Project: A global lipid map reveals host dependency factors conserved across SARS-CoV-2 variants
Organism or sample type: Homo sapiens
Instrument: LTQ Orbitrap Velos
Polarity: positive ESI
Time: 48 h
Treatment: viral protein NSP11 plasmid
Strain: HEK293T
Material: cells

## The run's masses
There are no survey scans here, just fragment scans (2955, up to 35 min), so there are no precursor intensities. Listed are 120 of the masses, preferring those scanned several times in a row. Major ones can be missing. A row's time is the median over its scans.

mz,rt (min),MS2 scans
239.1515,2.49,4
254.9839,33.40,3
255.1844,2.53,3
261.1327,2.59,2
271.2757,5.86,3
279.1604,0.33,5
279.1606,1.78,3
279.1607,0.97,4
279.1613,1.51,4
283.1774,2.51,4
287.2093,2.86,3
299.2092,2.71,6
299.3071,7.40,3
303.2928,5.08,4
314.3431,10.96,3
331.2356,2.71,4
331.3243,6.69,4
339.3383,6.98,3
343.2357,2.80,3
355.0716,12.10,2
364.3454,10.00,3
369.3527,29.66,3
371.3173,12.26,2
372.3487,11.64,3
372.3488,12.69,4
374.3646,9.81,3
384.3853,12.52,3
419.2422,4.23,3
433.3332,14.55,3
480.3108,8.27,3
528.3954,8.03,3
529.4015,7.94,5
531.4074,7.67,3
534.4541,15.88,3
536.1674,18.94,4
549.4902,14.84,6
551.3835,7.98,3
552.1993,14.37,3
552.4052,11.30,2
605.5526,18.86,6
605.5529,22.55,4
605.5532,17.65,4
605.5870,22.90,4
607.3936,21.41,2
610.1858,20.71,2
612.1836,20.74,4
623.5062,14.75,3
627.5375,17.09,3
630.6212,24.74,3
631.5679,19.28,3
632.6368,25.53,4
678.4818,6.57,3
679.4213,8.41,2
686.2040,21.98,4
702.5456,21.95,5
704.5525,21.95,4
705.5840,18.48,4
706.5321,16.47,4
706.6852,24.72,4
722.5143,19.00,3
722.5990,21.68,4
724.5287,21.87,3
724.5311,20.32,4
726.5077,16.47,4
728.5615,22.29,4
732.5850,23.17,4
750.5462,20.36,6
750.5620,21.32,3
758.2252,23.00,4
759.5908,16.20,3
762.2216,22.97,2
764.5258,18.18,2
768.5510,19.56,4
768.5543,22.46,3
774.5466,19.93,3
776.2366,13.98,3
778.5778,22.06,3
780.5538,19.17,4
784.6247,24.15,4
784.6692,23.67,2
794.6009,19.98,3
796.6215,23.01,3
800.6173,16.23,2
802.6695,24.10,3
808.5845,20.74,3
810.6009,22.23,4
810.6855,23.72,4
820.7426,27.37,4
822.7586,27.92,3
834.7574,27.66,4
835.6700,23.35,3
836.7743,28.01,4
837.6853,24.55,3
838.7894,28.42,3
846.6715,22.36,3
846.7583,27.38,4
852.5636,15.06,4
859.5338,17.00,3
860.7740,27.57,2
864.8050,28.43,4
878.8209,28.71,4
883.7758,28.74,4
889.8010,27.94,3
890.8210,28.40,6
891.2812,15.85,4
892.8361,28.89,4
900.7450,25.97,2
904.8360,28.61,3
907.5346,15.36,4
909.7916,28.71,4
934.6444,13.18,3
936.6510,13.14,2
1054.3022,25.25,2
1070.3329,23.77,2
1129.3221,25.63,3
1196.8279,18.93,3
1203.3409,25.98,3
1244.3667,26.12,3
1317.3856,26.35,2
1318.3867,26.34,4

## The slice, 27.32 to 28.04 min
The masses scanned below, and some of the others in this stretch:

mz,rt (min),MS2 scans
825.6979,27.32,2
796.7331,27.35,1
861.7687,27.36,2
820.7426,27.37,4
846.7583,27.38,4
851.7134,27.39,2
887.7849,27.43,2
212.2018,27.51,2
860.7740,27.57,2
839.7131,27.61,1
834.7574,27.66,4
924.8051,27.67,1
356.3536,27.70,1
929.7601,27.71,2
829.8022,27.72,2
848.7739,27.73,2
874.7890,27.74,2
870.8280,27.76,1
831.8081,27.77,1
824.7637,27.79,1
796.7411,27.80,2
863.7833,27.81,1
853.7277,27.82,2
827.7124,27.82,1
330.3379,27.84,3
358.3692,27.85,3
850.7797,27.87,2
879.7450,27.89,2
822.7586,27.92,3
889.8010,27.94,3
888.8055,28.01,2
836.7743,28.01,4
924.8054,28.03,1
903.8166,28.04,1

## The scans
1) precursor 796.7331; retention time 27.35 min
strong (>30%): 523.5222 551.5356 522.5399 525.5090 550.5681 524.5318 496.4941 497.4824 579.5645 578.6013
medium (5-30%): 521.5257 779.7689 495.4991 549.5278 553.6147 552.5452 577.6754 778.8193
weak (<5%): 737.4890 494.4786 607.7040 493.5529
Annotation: Tentative composition C49H96NO6+. The selected precursor is its M+2 isotope peak.

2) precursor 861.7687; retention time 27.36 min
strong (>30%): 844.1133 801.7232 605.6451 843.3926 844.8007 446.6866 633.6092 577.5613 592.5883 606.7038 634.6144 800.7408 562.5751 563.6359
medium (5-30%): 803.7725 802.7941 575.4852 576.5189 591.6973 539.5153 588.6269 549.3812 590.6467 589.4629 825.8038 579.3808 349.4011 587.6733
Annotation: Tentative composition C53H101N2O6+. This ion alone may not settle the call.

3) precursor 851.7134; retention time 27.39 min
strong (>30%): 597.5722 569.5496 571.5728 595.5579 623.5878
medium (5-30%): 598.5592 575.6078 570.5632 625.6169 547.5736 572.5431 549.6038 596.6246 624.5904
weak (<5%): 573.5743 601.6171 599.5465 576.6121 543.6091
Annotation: Composition C53H96NaO6+; not identified further. A better scan would help confirm this.

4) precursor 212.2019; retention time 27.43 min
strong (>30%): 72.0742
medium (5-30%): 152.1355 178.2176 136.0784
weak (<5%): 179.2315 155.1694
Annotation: Tentative composition C13H26NO+. Some main peaks are unassigned, so the spectrum may be mixed.

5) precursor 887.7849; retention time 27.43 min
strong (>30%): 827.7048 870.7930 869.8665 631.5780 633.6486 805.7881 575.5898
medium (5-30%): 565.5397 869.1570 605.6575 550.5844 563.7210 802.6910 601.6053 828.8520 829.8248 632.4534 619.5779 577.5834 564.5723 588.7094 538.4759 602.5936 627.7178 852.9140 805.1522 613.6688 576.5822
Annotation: Tentative composition C55H103N2O6+. This ion alone may not settle the call.

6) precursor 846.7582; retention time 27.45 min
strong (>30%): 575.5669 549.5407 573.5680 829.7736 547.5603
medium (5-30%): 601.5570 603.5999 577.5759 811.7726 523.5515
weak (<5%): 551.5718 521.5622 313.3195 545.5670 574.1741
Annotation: Tentative composition C53H100NO6+.

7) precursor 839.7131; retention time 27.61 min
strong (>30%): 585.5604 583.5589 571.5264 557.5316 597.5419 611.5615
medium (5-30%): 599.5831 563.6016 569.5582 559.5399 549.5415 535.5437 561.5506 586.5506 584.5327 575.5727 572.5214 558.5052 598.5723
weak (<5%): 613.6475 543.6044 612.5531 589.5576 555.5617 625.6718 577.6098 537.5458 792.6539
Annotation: Tentative composition C52H96NaO6+. This ion alone may not settle the call.

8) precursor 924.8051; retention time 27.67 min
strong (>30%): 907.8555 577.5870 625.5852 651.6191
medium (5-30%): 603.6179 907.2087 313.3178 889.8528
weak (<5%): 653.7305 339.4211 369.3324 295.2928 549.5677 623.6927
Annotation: Tentative composition C59H106NO6+.

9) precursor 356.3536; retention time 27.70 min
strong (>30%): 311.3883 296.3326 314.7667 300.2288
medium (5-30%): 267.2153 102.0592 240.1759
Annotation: Tentative composition C22H46NO2+. Some main peaks are unassigned, so the spectrum may be mixed.

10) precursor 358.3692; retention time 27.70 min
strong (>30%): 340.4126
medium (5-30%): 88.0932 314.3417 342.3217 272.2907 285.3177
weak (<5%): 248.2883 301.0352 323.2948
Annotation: Tentative composition C22H48NO2+.

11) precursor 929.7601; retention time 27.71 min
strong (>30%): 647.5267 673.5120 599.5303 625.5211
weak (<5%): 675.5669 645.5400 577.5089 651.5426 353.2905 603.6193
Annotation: Tentative composition C59H102NaO6+.

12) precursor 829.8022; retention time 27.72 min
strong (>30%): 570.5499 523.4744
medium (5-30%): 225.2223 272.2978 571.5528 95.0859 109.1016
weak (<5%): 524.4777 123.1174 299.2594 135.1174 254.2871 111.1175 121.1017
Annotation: Small ions: 109.1016 C8H13+, 95.0859 C7H11+.

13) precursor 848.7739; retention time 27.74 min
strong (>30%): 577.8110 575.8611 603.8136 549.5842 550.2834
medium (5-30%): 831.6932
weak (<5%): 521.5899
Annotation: Tentative composition C53H102NO6+. A better scan would help confirm this. Some main peaks are unassigned, so the spectrum may be mixed.

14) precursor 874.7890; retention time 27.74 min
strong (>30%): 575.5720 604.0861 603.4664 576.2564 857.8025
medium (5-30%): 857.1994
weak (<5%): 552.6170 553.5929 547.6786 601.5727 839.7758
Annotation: Tentative composition C55H104NO6+. Some main peaks are unassigned, so the spectrum may be mixed.

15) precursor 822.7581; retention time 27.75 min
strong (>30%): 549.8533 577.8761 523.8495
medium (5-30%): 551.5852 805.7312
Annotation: Tentative composition C51H100NO6+. Some main peaks are unassigned, so the spectrum may be mixed.

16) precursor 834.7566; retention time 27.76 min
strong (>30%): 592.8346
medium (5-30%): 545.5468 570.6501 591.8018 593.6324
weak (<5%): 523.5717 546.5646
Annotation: Tentative composition C52H100NO6+. A better scan would help confirm this. Some main peaks are unassigned, so the spectrum may be mixed.

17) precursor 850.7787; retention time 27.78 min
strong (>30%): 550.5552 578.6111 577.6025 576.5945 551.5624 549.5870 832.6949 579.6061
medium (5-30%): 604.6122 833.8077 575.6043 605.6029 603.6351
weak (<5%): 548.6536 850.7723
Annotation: Tentative composition C53H102NO6+. The selected precursor is its M+2 isotope peak.

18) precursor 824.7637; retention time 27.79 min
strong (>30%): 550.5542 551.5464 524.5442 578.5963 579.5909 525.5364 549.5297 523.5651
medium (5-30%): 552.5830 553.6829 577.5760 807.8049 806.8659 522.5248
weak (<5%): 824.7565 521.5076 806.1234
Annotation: Tentative composition C51H100NO6+. The selected precursor is its M+2 isotope peak.

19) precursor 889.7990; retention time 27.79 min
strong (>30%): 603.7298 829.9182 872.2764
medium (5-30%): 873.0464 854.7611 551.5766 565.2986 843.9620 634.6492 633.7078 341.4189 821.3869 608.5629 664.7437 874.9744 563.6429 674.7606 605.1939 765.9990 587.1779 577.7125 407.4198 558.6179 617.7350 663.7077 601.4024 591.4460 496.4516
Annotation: Tentative composition C55H105N2O6+. This ion alone may not settle the call.

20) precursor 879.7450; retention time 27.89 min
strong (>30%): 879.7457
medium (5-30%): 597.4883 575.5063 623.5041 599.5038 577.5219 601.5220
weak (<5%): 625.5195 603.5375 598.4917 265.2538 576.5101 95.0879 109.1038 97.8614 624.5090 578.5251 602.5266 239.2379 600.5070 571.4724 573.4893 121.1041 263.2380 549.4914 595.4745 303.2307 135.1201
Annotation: Likely formula C55H100O6 ([M+Na]+, ion C55H100NaO6+).
Annotated peaks:
  879.7457 C55H100NaO6+ (precursor)
  623.5041 C39H68NaO4+
  595.4745 C37H64NaO4+
  575.5063 C37H67O4+
  571.4724 C35H64NaO4+
  549.4914 C35H65O4+
  303.2307 C18H32NaO2+
  265.2538 C18H33O+
  263.2380 C18H31O+
  239.2379 C16H31O+

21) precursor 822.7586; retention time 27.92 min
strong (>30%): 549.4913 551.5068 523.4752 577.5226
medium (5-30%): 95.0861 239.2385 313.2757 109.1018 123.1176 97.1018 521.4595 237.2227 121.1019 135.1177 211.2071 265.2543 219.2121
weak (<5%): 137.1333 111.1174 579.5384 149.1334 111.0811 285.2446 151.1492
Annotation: Level 3: TG 48:1 | C51H96O6 | [M+NH4]+.
Annotated peaks:
  577.5226 C37H69O4+
  551.5068 C35H67O4+
  549.4913 C35H65O4+
  523.4752 C33H63O4+
  521.4595 C33H61O4+
  313.2757 C19H37O3+
  265.2543 C18H33O+
  239.2385 C16H31O+
  237.2227 C16H29O+
  219.2121 C16H27+
  211.2071 C14H27O+
  137.1333 C10H17+
  135.1177 C10H15+
  123.1176 C9H15+
  121.1019 C9H13+
  109.1018 C8H13+
  97.1018 C7H13+
  95.0861 C7H11+

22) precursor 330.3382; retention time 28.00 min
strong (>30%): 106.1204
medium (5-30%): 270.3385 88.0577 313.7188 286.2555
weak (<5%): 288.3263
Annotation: Tentative composition C20H44NO2+. Some main peaks are unassigned, so the spectrum may be mixed.

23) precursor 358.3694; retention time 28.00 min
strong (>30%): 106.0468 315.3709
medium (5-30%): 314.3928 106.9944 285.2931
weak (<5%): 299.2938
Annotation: Tentative composition C22H48NO2+.

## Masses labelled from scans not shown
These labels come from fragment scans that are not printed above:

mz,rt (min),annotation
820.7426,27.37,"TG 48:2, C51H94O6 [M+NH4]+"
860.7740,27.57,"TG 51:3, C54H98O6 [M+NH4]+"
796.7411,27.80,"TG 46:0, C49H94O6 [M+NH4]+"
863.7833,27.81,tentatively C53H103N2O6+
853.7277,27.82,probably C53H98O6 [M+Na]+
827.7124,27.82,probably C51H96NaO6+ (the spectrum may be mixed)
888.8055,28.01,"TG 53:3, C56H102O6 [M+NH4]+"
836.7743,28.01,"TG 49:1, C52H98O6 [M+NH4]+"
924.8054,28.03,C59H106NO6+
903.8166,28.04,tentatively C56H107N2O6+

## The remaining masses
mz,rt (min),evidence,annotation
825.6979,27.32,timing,probably [M+Na]+ of the molecule that gives 820.7426 (TG 48:2)
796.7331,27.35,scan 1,perhaps an isotope peak of C49H96NO6+
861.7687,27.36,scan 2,tentatively C53H101N2O6+
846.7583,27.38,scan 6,tentatively C53H100NO6+
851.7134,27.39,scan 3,probably C53H96NaO6+
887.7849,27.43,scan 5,tentatively C55H103N2O6+
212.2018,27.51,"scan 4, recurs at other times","tentatively C13H26NO+ (the spectrum may be mixed) (perhaps background, or a peak's tail)"
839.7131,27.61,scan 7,tentatively C52H96NaO6+
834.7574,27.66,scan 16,tentatively C52H100NO6+ (the spectrum may be mixed)
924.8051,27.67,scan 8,tentatively C59H106NO6+
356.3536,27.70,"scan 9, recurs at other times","tentatively C22H46NO2+ (the spectrum may be mixed) (perhaps background, or a peak's tail)"
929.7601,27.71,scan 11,tentatively C59H102NaO6+
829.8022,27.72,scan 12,unlabelled
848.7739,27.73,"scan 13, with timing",probably [M+NH4]+ of the molecule that gives 853.7277 (C53H98O6)
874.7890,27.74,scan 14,tentatively C55H104NO6+ (the spectrum may be mixed)
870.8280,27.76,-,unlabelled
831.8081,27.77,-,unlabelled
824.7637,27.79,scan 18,perhaps an isotope peak of C51H100NO6+
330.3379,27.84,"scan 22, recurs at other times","tentatively C20H44NO2+ (the spectrum may be mixed) (perhaps background, or a peak's tail)"
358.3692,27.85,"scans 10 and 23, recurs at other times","tentatively C22H48NO2+ (perhaps background, or a peak's tail)"
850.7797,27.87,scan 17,perhaps an isotope peak of C53H102NO6+
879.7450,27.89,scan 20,probably C55H100O6 [M+Na]+
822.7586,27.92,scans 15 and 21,"TG 48:1, C51H96O6 [M+NH4]+"
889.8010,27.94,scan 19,tentatively C55H105N2O6+

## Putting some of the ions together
- At 27.37 min, 2 masses probably come from one molecule, TG 48:2 (C51H94O6): 820.7426 [M+NH4]+ and 825.6979 [M+Na]+.
- At 27.82 min, 2 masses probably come from one molecule, C53H98O6: 853.7277 [M+Na]+ and 848.7739 [M+NH4]+.